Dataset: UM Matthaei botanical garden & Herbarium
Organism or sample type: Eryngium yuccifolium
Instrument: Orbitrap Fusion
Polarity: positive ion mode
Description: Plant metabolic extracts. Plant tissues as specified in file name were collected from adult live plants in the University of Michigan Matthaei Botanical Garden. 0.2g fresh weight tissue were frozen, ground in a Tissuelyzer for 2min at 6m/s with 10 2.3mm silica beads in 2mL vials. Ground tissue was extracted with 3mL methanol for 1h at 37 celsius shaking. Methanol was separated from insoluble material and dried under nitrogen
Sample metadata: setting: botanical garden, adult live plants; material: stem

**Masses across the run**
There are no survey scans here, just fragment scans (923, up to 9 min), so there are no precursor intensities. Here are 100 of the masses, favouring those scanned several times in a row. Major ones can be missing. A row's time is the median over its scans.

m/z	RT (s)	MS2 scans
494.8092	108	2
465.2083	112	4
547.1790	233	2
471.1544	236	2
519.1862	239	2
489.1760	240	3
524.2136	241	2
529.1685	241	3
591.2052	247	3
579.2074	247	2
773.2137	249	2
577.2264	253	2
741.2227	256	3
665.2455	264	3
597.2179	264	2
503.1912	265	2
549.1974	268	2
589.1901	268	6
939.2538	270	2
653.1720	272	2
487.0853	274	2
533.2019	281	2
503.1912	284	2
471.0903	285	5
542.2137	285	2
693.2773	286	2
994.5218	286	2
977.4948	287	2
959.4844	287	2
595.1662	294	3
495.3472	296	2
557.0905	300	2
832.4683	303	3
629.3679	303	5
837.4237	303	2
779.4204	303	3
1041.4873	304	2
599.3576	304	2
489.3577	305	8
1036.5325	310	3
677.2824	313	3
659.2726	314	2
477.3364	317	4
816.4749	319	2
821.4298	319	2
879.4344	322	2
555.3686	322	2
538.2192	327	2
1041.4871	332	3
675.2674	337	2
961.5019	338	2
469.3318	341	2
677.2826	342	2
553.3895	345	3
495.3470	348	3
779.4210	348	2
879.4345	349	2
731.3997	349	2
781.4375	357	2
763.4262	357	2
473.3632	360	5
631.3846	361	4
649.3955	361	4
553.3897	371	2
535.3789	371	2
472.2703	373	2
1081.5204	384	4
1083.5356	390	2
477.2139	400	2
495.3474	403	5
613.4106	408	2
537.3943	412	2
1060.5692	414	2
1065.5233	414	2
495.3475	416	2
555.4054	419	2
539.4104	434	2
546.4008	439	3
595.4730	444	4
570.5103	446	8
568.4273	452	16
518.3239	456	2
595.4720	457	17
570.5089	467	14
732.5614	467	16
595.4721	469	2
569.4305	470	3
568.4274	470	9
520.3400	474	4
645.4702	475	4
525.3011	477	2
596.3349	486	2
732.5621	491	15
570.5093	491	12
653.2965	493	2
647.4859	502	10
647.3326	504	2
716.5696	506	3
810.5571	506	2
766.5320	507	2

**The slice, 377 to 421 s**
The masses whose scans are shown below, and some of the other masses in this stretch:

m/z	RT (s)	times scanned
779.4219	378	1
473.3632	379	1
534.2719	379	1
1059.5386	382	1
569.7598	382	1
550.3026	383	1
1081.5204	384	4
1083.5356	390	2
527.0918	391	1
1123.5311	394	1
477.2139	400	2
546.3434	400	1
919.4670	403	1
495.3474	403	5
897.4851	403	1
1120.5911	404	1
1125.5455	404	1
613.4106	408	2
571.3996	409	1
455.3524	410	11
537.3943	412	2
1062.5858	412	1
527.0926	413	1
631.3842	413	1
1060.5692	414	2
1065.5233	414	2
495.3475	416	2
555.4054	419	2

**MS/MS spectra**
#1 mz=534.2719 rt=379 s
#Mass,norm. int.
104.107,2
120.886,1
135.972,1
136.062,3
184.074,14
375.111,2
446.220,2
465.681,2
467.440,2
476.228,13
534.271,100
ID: Fragments with one fitting formula: 136.062 C5H6N5+, 104.107 C5H14NO+. Possible markers: 136.062 (protonated adenine). Formula: undetermined. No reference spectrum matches.

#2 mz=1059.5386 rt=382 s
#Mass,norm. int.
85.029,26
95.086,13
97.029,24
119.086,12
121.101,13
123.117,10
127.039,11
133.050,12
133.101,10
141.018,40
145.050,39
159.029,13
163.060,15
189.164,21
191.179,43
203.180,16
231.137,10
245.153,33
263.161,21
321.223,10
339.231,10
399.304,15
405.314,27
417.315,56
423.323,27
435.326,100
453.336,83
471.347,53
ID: [M+H]+ of C52H82O22; a weak lead is CC=C(C)C(=O)OC1C(O)C(C)(C)CC2C3=CCC4C5(C)CCC(OC6OC(C(=O)O)C(O)C(OC7OCC(O)C(O)C7O)C6OC6OC(CO)C(O)C(O)C6O)C(C)(C)C5CCC4(C)C3(C)C(O)C(O)C21CO or something close to it. Confidence 0.52.
Assigned peaks:
  m/z 85.029 C4H5O2+
  m/z 95.086 C7H11+
  m/z 97.029 C5H5O2+
  m/z 119.086 C9H11+
  m/z 123.117 C9H15+
  m/z 127.039 C6H7O3+
  m/z 133.050 C5H9O4+
  m/z 133.101 C10H13+
  m/z 141.018 C6H5O4+
  m/z 145.050 C6H9O4+
  m/z 159.029 C6H7O5+
  m/z 163.060 C6H11O5+
  m/z 189.164 C14H21+
  m/z 191.179 C14H23+
  m/z 203.180 C15H23+
  m/z 231.137 C15H19O2+
  m/z 245.153 C16H21O2+
  m/z 321.223 C23H29O+
  m/z 339.231 C23H31O2+
  m/z 399.304 C30H39+
  m/z 405.314 C29H41O+
  m/z 417.315 C30H41O+
  m/z 435.326 C30H43O2+
  m/z 453.336 C30H45O3+
  m/z 471.347 C30H47O4+

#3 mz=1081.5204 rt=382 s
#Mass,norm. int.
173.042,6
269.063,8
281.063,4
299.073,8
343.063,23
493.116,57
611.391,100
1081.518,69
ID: Appears at about the same time as scan 2, and the two masses fit one molecule, C52H82O22, as [M+H]+ there and [M+Na]+ here. Without that clue: [M+Na]+ of C52H82O22; a weak lead is Eryngioside 94A, CC=C(C)C(=O)OC1C(O)C2(CO)C(CC1(C)C)C1=CCC3C4(C)CCC(OC5OC(C(=O)O)C(O)C(OC6OCC(O)C(O)C6O)C5OC5OC(CO)C(O)C(O)C5O)C(C)(C)C4CCC3(C)C1(C)C(O)C2O or something close to it. Confidence 0.51.
Assigned peaks:
  m/z 173.042 C5H10NaO5+
  m/z 269.063 C10H14NaO7+
  m/z 281.063 C11H14NaO7+
  m/z 299.073 C11H16NaO8+
  m/z 343.063 C12H16NaO10+
  m/z 493.116 C17H26NaO15+
  m/z 611.391 C35H56NaO7+
  m/z 1081.518 C52H82NaO22+ precursor

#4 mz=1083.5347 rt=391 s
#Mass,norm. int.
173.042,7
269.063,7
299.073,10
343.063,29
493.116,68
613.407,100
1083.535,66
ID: Ion C52H84NaO22+, likely [M+Na]+ of C52H84O22; structure open. Confidence 0.99. Likely class: Prenol lipids.
Assigned peaks:
  m/z 173.042 C5H10NaO5+
  m/z 269.063 C10H14NaO7+
  m/z 299.073 C11H16NaO8+
  m/z 343.063 C12H16NaO10+
  m/z 493.116 C17H26NaO15+
  m/z 613.407 C35H58NaO7+
  m/z 1083.535 C52H84NaO22+ precursor

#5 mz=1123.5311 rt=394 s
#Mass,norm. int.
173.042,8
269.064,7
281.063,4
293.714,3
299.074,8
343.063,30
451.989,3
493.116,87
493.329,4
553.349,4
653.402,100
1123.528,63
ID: Ion C54H84NaO23+, likely [M+Na]+ of C54H84O23; structure open. Confidence 0.97. Likely class: Prenol lipids.
Chance of each structure for C54H84O23 [M+Na]+:
  Sodium aescinate, CC(=O)OC(C)C(C)C(=O)OCC12C3CC4(C)C(=CCC5C6(C)CCC(OC7OC(C(=O)O)C(OC8OC(CO)C(O)C(O)C8O)C(O)C7OC7OCC(O)C(O)C7O)C(C)(CO)C6CCC54C)C1CC(C)(C)C(O3)C2O (0.21)
  Escin IIa, CC=C(C)C(=O)OC1C(OC(C)=O)C2(CO)C(O)CC3(C)C(=CCC4C5(C)CCC(OC6OC(C(=O)O)C(OC7OC(CO)C(O)C(O)C7O)C(O)C6OC6OCC(O)C(O)C6O)C(C)(CO)C5CCC43C)C2CC1(C)C (0.08)
  Aesculioside IIIa, CC=C(C)C(=O)OC1C(O)C2(COC(C)=O)C(O)CC3(C)C(=CCC4C5(C)CCC(OC6OC(C(=O)O)C(O)C(OC7OC(CO)C(O)C7O)C6OC6OC(CO)C(O)C(O)C6O)C(C)(CO)C5CCC43C)C2CC1(C)C (0.06)
  none of these (0.65)
Assigned peaks:
  m/z 173.042 C5H10NaO5+
  m/z 269.064 C10H14NaO7+
  m/z 299.074 C11H16NaO8+
  m/z 343.063 C12H16NaO10+
  m/z 493.116 C17H26NaO15+
  m/z 1123.528 C54H84NaO23+ precursor

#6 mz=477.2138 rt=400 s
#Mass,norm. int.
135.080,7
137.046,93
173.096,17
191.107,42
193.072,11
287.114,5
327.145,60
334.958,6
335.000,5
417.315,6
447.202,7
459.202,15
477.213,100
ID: Ion C26H29N4O5+, likely [M+H]+ of C26H28N4O5; structure open. Confidence 0.84.
Assigned peaks:
  m/z 135.080 C9H11O+
  m/z 137.046 C5H5N4O+
  m/z 173.096 C12H13O+
  m/z 191.107 C12H15O2+
  m/z 193.072 C8H9N4O2+
  m/z 287.114 C14H15N4O3+
  m/z 327.145 C17H19N4O3+
  m/z 447.202 C25H27N4O4+
  m/z 459.202 C26H27N4O4+
  m/z 477.213 C26H29N4O5+ precursor

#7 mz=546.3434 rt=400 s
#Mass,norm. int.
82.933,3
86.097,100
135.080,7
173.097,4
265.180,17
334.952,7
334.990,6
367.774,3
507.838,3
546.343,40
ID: Tentative composition C31H48NO7+. Confidence 0.68.
Assigned peaks:
  m/z 86.097 C5H12N+
  m/z 135.080 C9H11O+
  m/z 173.097 C12H13O+
  m/z 265.180 C16H25O3+
  m/z 546.343 C31H48NO7+ precursor

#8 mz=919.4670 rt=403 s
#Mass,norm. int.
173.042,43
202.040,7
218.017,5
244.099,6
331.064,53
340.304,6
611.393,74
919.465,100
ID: Tentative composition C46H72NaO17+. Confidence 0.90.
Chance of each structure for C46H72O17 [M+Na]+:
  Aesculioside IId, CC=C(C)C(=O)OC1C(O)C2(CO)C(O)CC3(C)C(=CCC4C5(C)CCC(OC6OC(C(=O)O)C(O)C(OC7OC(CO)C(O)C7O)C6O)C(C)(CO)C5CCC43C)C2CC1(C)C (0.20)
  Momordin Ie, CC1(C)CCC2(C(=O)O)CCC3(C)C(=CCC4C5(C)CCC(OC6OC(C(=O)O)C(O)C(OC7OCC(O)C(O)C7O)C6OC6OCC(O)C(O)C6O)C(C)(C)C5CCC43C)C2C1 (0.11)
  CC1(C)CCC2(C(=O)O)CCC3(C)C(=CCC4C5(C)CCC(OC6OCC(O)C(O)C6OC6OCC(O)C(OC7OC(C(=O)O)C(O)C(O)C7O)C6O)C(C)(C)C5CCC43C)C2C1 (in silico) (0.04)
  none of these (0.65)
Assigned peaks:
  m/z 173.042 C5H10NaO5+
  m/z 331.064 C11H16NaO10+
  m/z 919.465 C46H72NaO17+ precursor

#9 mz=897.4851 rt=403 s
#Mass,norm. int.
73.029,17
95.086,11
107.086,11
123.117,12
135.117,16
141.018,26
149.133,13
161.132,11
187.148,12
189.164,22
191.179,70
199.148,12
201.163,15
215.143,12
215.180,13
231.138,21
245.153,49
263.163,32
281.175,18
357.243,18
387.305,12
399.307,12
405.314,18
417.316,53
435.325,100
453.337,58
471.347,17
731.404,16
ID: Tentative composition C46H73O17+. Confidence 0.63. Likely class: Prenol lipids.
Chance of each structure for C46H72O17 [M+H]+:
  Aesculioside IId, CC=C(C)C(=O)OC1C(O)C2(CO)C(O)CC3(C)C(=CCC4C5(C)CCC(OC6OC(C(=O)O)C(O)C(OC7OC(CO)C(O)C7O)C6O)C(C)(CO)C5CCC43C)C2CC1(C)C (0.13)
  none of these (0.87)
Assigned peaks:
  m/z 73.029 C3H5O2+
  m/z 95.086 C7H11+
  m/z 107.086 C8H11+
  m/z 123.117 C9H15+
  m/z 141.018 C6H5O4+
  m/z 149.133 C11H17+
  m/z 161.132 C12H17+
  m/z 187.148 C14H19+
  m/z 189.164 C14H21+
  m/z 191.179 C14H23+
  m/z 199.148 C15H19+
  m/z 201.163 C15H21+
  m/z 215.143 C15H19O+
  m/z 215.180 C16H23+
  m/z 231.138 C15H19O2+
  m/z 245.153 C16H21O2+
  m/z 281.175 C16H25O4+
  m/z 357.243 C23H33O3+
  m/z 387.305 C29H39+
  m/z 399.307 C30H39+
  m/z 405.314 C29H41O+
  m/z 417.316 C30H41O+
  m/z 435.325 C30H43O2+
  m/z 453.337 C30H45O3+
  m/z 471.347 C30H47O4+

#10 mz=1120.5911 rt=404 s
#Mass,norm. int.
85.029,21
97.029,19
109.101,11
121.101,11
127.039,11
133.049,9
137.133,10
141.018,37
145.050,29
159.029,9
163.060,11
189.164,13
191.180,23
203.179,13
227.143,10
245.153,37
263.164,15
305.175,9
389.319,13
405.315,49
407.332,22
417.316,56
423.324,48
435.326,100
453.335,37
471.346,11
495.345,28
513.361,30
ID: Ion formula C54H90NO23+; adduct and structure open. Confidence 0.99. Likely class: Prenol lipids.
Assigned peaks:
  m/z 85.029 C4H5O2+
  m/z 97.029 C5H5O2+
  m/z 109.101 C8H13+
  m/z 127.039 C6H7O3+
  m/z 133.049 C5H9O4+
  m/z 137.133 C10H17+
  m/z 141.018 C6H5O4+
  m/z 145.050 C6H9O4+
  m/z 159.029 C6H7O5+
  m/z 163.060 C6H11O5+
  m/z 189.164 C14H21+
  m/z 191.180 C14H23+
  m/z 203.179 C15H23+
  m/z 227.143 C16H19O+
  m/z 245.153 C16H21O2+
  m/z 263.164 C16H23O3+
  m/z 305.175 C18H25O4+
  m/z 389.319 C29H41+
  m/z 405.315 C29H41O+
  m/z 407.332 C29H43O+
  m/z 417.316 C30H41O+
  m/z 423.324 C29H43O2+
  m/z 435.326 C30H43O2+
  m/z 453.335 C30H45O3+
  m/z 471.346 C30H47O4+
  m/z 495.345 C32H47O4+
  m/z 513.361 C35H47NO2+•

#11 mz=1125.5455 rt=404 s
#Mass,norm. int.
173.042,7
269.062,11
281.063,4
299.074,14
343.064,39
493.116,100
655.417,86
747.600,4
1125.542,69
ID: Tentative composition C54H86NaO23+. Confidence 0.81. Likely class: Prenol lipids.
Chance of each structure for C54H86O23 [M+Na]+:
  Cyaonoside A, CC1OC(OC2C(O)C(C(=O)O)OC(OC3CCC4(C)C(CCC5(C)C4CC=C4C6CC(C)(C)CCC6(C(=O)OC6OC(CO)C(O)C(O)C6O)CCC45C)C3(C)C)C2OC2OC(CO)C(O)C(O)C2O)C(O)C(O)C1O (0.26)
  CC1OC(OC2C(OC3C(OC4CCC5(C)C(CCC6(C)C5CC=C5C7CC(C)(C)CCC7(C(=O)OC7OC(CO)C(O)C(O)C7O)CCC56C)C4(C)C)OC(C(=O)O)C(O)C3O)OC(CO)C(O)C2O)C(O)C(O)C1O (0.04)
  CC1OC(OC2C(OC3CCC4(C)C(CCC5(C)C4CC=C4C6CC(C)(C)CCC6(C(=O)OC6OC(CO)C(O)C(O)C6O)CCC45C)C3(C)C)OC(C(=O)O)C(O)C2OC2OC(CO)C(O)C(O)C2O)C(O)C(O)C1O (0.04)
  CC1OC(OC2C(C(=O)O)OC(OC3CCC4(C)C(CCC5(C)C4CC=C4C6CC(C)(C)CCC6(C(=O)OC6OC(CO)C(O)C(O)C6O)CCC45C)C3(C)C)C(OC3OC(CO)C(O)C(O)C3O)C2O)C(O)C(O)C1O (0.04)
  CC1OC(OC2C(O)C(CO)OC(OC3C(OC4CCC5(C)C(CCC6(C)C5CC=C5C7CC(C)(C)CCC7(C(=O)OC7OC(CO)C(O)C(O)C7O)CCC56C)C4(C)C)OC(C(=O)O)C(O)C3O)C2O)C(O)C(O)C1O (0.03)
  none of these (0.59)
Assigned peaks:
  m/z 173.042 C5H10NaO5+
  m/z 281.063 C11H14NaO7+
  m/z 299.074 C11H16NaO8+
  m/z 343.064 C12H16NaO10+
  m/z 493.116 C17H26NaO15+
  m/z 655.417 C37H60NaO8+
  m/z 1125.542 C54H86NaO23+ precursor

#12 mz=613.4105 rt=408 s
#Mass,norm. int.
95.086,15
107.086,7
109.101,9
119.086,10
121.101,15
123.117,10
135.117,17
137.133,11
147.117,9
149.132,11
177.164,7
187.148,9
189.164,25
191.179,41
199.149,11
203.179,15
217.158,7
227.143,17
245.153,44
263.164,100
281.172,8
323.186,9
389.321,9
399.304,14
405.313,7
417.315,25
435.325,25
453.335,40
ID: Ion C37H57O7+, likely [M+H]+ of C37H56O7; structure open. Confidence 0.85.
Assigned peaks:
  m/z 95.086 C7H11+
  m/z 107.086 C8H11+
  m/z 109.101 C8H13+
  m/z 119.086 C9H11+
  m/z 123.117 C9H15+
  m/z 137.133 C10H17+
  m/z 147.117 C11H15+
  m/z 149.132 C11H17+
  m/z 177.164 C13H21+
  m/z 187.148 C14H19+
  m/z 189.164 C14H21+
  m/z 191.179 C14H23+
  m/z 199.149 C15H19+
  m/z 203.179 C15H23+
  m/z 217.158 C15H21O+
  m/z 227.143 C16H19O+
  m/z 245.153 C16H21O2+
  m/z 263.164 C16H23O3+
  m/z 323.186 C18H27O5+
  m/z 389.321 C29H41+
  m/z 417.315 C30H41O+
  m/z 435.325 C30H43O2+
  m/z 453.335 C30H45O3+

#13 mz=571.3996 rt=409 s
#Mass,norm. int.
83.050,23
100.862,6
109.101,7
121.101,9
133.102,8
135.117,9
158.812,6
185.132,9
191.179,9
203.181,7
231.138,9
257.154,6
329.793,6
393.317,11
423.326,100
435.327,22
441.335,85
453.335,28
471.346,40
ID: Tentative composition C35H55O6+. Confidence 0.85. Likely class: Prenol lipids.
Assigned peaks:
  m/z 83.050 C5H7O+
  m/z 109.101 C8H13+
  m/z 133.102 C10H13+
  m/z 185.132 C14H17+
  m/z 191.179 C14H23+
  m/z 203.181 C15H23+
  m/z 231.138 C15H19O2+
  m/z 257.154 C17H21O2+
  m/z 393.317 C28H41O+
  m/z 423.326 C29H43O2+
  m/z 435.327 C30H43O2+
  m/z 441.335 C29H45O3+
  m/z 453.335 C30H45O3+
  m/z 471.346 C30H47O4+

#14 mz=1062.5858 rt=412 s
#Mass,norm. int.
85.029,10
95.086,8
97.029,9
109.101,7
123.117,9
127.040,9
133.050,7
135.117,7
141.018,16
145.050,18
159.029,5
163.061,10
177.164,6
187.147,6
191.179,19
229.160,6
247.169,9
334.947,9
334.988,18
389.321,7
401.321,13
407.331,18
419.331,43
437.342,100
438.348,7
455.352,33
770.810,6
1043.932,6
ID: Ion C52H88NO21+, likely [M+NH4]+ of C52H84O21; structure open. Confidence 0.82. Likely class: Prenol lipids.
Chance of each structure for C52H84O21 [M+NH4]+:
  tarasaponin VII, CC1(C)CCC2(C(=O)OC3OC(CO)C(O)C(O)C3O)CCC3(C)C(=CCC4C5(C)CCC(OC6OCC(O)C(OC7OC(CO)C(O)C(O)C7O)C6OC6OCC(O)C(O)C6O)C(C)(C)C5CCC43C)C2C1 (0.19)
  CC1OC(OC2C(OC(=O)C34CCC(C)(C)CC3C3=CCC5C6(C)CCC(OC7OCC(O)C(O)C7O)C(C)(CO)C6CCC5(C)C3(C)CC4)OC(COC3OCC(O)C(O)C3O)C(O)C2O)C(O)C(O)C1O (0.06)
  CCC(C)C(=O)OCC12C(O)CC(C)(C)CC1C1=CCC3C4(C)CCC(OC5OC(C(=O)O)C(O)C(OC6OCC(O)C(O)C6O)C5OC5OC(CO)C(O)C(O)C5O)C(C)(C)C4CCC3(C)C1(C)C(O)C2O (0.05)
  CC1OC(OC2C(OC3CCC4(C)C(CCC5(C)C4CC=C4C6CC(C)(C)CCC6(C(=O)OC6OC(CO)C(O)C(O)C6O)CCC45C)C3(C)CO)OCC(O)C2O)C(O)C(OC2OCC(O)C(O)C2O)C1O (0.05)
  none of these (0.65)
Assigned peaks:
  m/z 85.029 C4H5O2+
  m/z 95.086 C7H11+
  m/z 97.029 C5H5O2+
  m/z 109.101 C8H13+
  m/z 123.117 C9H15+
  m/z 127.040 C6H7O3+
  m/z 133.050 C5H9O4+
  m/z 141.018 C6H5O4+
  m/z 145.050 C6H9O4+
  m/z 159.029 C6H7O5+
  m/z 163.061 C6H11O5+
  m/z 177.164 C13H21+
  m/z 187.147 C14H19+
  m/z 191.179 C14H23+
  m/z 229.160 C16H21O+
  m/z 247.169 C16H23O2+
  m/z 334.988 C10H7O13+
  m/z 389.321 C29H41+
  m/z 401.321 C30H41+
  m/z 407.331 C29H43O+
  m/z 419.331 C30H43O+
  m/z 437.342 C30H45O2+
  m/z 455.352 C30H47O3+

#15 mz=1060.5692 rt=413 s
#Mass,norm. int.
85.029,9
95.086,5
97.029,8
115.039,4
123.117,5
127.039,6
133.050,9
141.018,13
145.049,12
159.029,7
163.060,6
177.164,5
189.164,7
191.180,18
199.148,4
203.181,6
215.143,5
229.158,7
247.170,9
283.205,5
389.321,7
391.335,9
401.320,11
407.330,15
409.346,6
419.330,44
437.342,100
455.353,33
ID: [M+NH4]+ of C52H82O21; a weak lead is CC=C(C)C(=O)OC1CC(C)(C)CC2C3=CCC4C5(C)CCC(OC6OC(C(=O)O)C(O)C(OC7OCC(O)C(O)C7O)C6OC6OC(CO)C(O)C(O)C6O)C(C)(C)C5CCC4(C)C3(C)C(O)C(O)C12CO or something close to it. Confidence 0.52.
Assigned peaks:
  m/z 85.029 C4H5O2+
  m/z 95.086 C7H11+
  m/z 97.029 C5H5O2+
  m/z 115.039 C5H7O3+
  m/z 123.117 C9H15+
  m/z 127.039 C6H7O3+
  m/z 133.050 C5H9O4+
  m/z 141.018 C6H5O4+
  m/z 145.049 C6H9O4+
  m/z 159.029 C6H7O5+
  m/z 163.060 C6H11O5+
  m/z 177.164 C13H21+
  m/z 189.164 C14H21+
  m/z 191.180 C14H23+
  m/z 199.148 C15H19+
  m/z 203.181 C15H23+
  m/z 215.143 C15H19O+
  m/z 229.158 C16H21O+
  m/z 247.170 C16H23O2+
  m/z 283.205 C20H27O+
  m/z 389.321 C29H41+
  m/z 391.335 C29H43+
  m/z 401.320 C30H41+
  m/z 407.330 C29H43O+
  m/z 409.346 C29H45O+
  m/z 419.330 C30H43O+
  m/z 437.342 C30H45O2+
  m/z 455.353 C30H47O3+

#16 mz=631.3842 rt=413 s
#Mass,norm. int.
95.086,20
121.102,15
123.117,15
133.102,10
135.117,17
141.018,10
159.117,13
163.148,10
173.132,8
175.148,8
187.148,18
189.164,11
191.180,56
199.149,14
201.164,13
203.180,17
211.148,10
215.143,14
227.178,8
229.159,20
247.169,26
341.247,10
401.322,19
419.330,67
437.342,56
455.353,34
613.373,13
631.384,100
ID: Ion formula C36H55O9+; adduct and structure open. Confidence 0.99.
Assigned peaks:
  m/z 95.086 C7H11+
  m/z 123.117 C9H15+
  m/z 133.102 C10H13+
  m/z 141.018 C6H5O4+
  m/z 159.117 C12H15+
  m/z 163.148 C12H19+
  m/z 173.132 C13H17+
  m/z 175.148 C13H19+
  m/z 187.148 C14H19+
  m/z 189.164 C14H21+
  m/z 191.180 C14H23+
  m/z 199.149 C15H19+
  m/z 201.164 C15H21+
  m/z 203.180 C15H23+
  m/z 211.148 C16H19+
  m/z 215.143 C15H19O+
  m/z 229.159 C16H21O+
  m/z 247.169 C16H23O2+
  m/z 341.247 C23H33O2+
  m/z 401.322 C30H41+
  m/z 419.330 C30H43O+
  m/z 437.342 C30H45O2+
  m/z 455.353 C30H47O3+
  m/z 613.373 C36H53O8+
  m/z 631.384 C36H55O9+ precursor

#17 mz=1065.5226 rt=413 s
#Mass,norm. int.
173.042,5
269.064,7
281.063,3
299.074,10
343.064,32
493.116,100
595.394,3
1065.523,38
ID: Comes out with scan 15, and the two masses fit one molecule, C52H82O21, as [M+NH4]+ there and [M+Na]+ here. So this ion is probably C52H82NaO21+.
Chance of each structure for C52H82O21 [M+Na]+:
  CC=C(C)C(=O)OC1CC(C)(C)CC2C3=CCC4C5(C)CCC(OC6OC(C(=O)O)C(O)C(OC7OCC(O)C(O)C7O)C6OC6OC(CO)C(O)C(O)C6O)C(C)(C)C5CCC4(C)C3(C)C(O)C(O)C12CO (0.14)
  none of these (0.86)
Assigned peaks:
  m/z 173.042 C5H10NaO5+
  m/z 269.064 C10H14NaO7+
  m/z 299.074 C11H16NaO8+
  m/z 343.064 C12H16NaO10+
  m/z 493.116 C17H26NaO15+
  m/z 1065.523 C52H82NaO21+ precursor

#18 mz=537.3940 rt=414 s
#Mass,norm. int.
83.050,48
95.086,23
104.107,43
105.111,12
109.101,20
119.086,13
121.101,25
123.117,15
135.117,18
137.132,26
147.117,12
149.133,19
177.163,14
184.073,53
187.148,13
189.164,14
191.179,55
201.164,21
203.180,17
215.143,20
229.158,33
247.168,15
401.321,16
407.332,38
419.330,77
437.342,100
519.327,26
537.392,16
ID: Fragments with one fitting formula: 149.133 C11H17+, 147.117 C11H15+, 137.132 C10H17+, 123.117 C9H15+, 119.086 C9H11+, 109.101 C8H13+, 104.107 C5H14NO+, 95.086 C7H11+, 83.050 C5H7O+. Possible markers: 104.107 (choline). Formula: undetermined. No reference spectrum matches.

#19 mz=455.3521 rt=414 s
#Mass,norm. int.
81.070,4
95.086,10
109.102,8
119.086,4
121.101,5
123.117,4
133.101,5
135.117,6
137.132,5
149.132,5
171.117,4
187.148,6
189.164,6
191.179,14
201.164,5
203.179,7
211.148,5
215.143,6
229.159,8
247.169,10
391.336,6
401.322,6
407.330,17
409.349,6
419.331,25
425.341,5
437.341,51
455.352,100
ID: Ion formula C30H47O3+; adduct and structure open. Confidence 1.00. Likely class: Prenol lipids.
Assigned peaks:
  m/z 81.070 C6H9+
  m/z 95.086 C7H11+
  m/z 109.102 C8H13+
  m/z 119.086 C9H11+
  m/z 123.117 C9H15+
  m/z 133.101 C10H13+
  m/z 137.132 C10H17+
  m/z 149.132 C11H17+
  m/z 171.117 C13H15+
  m/z 187.148 C14H19+
  m/z 189.164 C14H21+
  m/z 191.179 C14H23+
  m/z 201.164 C15H21+
  m/z 203.179 C15H23+
  m/z 211.148 C16H19+
  m/z 215.143 C15H19O+
  m/z 229.159 C16H21O+
  m/z 247.169 C16H23O2+
  m/z 391.336 C29H43+
  m/z 401.322 C30H41+
  m/z 407.330 C29H43O+
  m/z 409.349 C29H45O+
  m/z 419.331 C30H43O+
  m/z 425.341 C29H45O2+
  m/z 437.341 C30H45O2+
  m/z 455.352 C30H47O3+ precursor

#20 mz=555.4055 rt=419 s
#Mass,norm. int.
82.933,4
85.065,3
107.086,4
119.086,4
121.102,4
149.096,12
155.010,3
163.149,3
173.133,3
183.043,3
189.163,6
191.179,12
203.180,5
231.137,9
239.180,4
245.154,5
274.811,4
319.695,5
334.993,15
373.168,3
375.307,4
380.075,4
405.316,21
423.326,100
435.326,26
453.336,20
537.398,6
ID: Ion formula C35H55O5+; adduct and structure open. Confidence 0.96.
Assigned peaks:
  m/z 149.096 C10H13O+
  m/z 191.179 C14H23+
  m/z 203.180 C15H23+
  m/z 231.137 C15H19O2+
  m/z 245.154 C16H21O2+
  m/z 405.316 C29H41O+
  m/z 423.326 C29H43O2+
  m/z 435.326 C30H43O2+
  m/z 453.336 C30H45O3+

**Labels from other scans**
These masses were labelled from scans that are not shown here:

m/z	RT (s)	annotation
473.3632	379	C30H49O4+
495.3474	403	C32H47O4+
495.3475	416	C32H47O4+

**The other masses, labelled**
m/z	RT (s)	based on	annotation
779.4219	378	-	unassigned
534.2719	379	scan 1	unassigned
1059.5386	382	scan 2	tentatively CC=C(C)C(=O)OC1C(O)C(C)(C)CC2C3=CCC4C5(C)CCC(OC6OC(C(=O)O)C(O)C(OC7OCC(O)C(O)C7O)C6OC6OC(CO)C(O)C(O)C6O)C(C)(C)C5CCC4(C)C3(C)C(O)C(O)C21CO or an isomer, C52H82O22 [M+H]+
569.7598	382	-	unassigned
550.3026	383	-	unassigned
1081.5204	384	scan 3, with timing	tentatively Eryngioside 94A or an isomer, C52H82O22 [M+Na]+, though it may just be [M+Na]+ of the molecule that gives 1059.5386 (C52H82O22)
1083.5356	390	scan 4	probably C52H84O22 [M+Na]+
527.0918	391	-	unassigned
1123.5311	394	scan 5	probably C54H84O23 [M+Na]+
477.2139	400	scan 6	probably C26H28N4O5 [M+H]+
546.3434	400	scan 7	tentatively C31H48NO7+
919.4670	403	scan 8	tentatively C46H72NaO17+
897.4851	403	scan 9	tentatively C46H73O17+
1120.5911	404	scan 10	C54H90NO23+
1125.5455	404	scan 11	tentatively C54H86NaO23+
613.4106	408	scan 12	probably C37H56O7 [M+H]+
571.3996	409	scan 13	tentatively C35H55O6+
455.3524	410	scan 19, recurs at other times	C30H47O3+ (perhaps background, or a peak's tail)
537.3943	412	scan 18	unassigned
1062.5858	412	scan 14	probably C52H84O21 [M+NH4]+
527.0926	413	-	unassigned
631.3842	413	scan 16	C36H55O9+
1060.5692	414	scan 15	tentatively CC=C(C)C(=O)OC1CC(C)(C)CC2C3=CCC4C5(C)CCC(OC6OC(C(=O)O)C(O)C(OC7OCC(O)C(O)C7O)C6OC6OC(CO)C(O)C(O)C6O)C(C)(C)C5CCC4(C)C3(C)C(O)C(O)C12CO or an isomer, C52H82O21 [M+NH4]+
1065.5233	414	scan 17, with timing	probably [M+Na]+ of the molecule that gives 1060.5692 (C52H82O21)
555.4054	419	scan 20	C35H55O5+

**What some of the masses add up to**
- At 414 s, 2 masses probably come from one molecule, tentatively CC=C(C)C(=O)OC1CC(C)(C)CC2C3=CCC4C5(C)CCC(OC6OC(C(=O)O)C(O)C(OC7OCC(O)C(O)C7O)C6OC6OC(CO)C(O)C(O)C6O)C(C)(C)C5CCC4(C)C3(C)C(O)C(O)C12CO or an isomer (C52H82O21): 1060.5692 [M+NH4]+ and 1065.5233 [M+Na]+.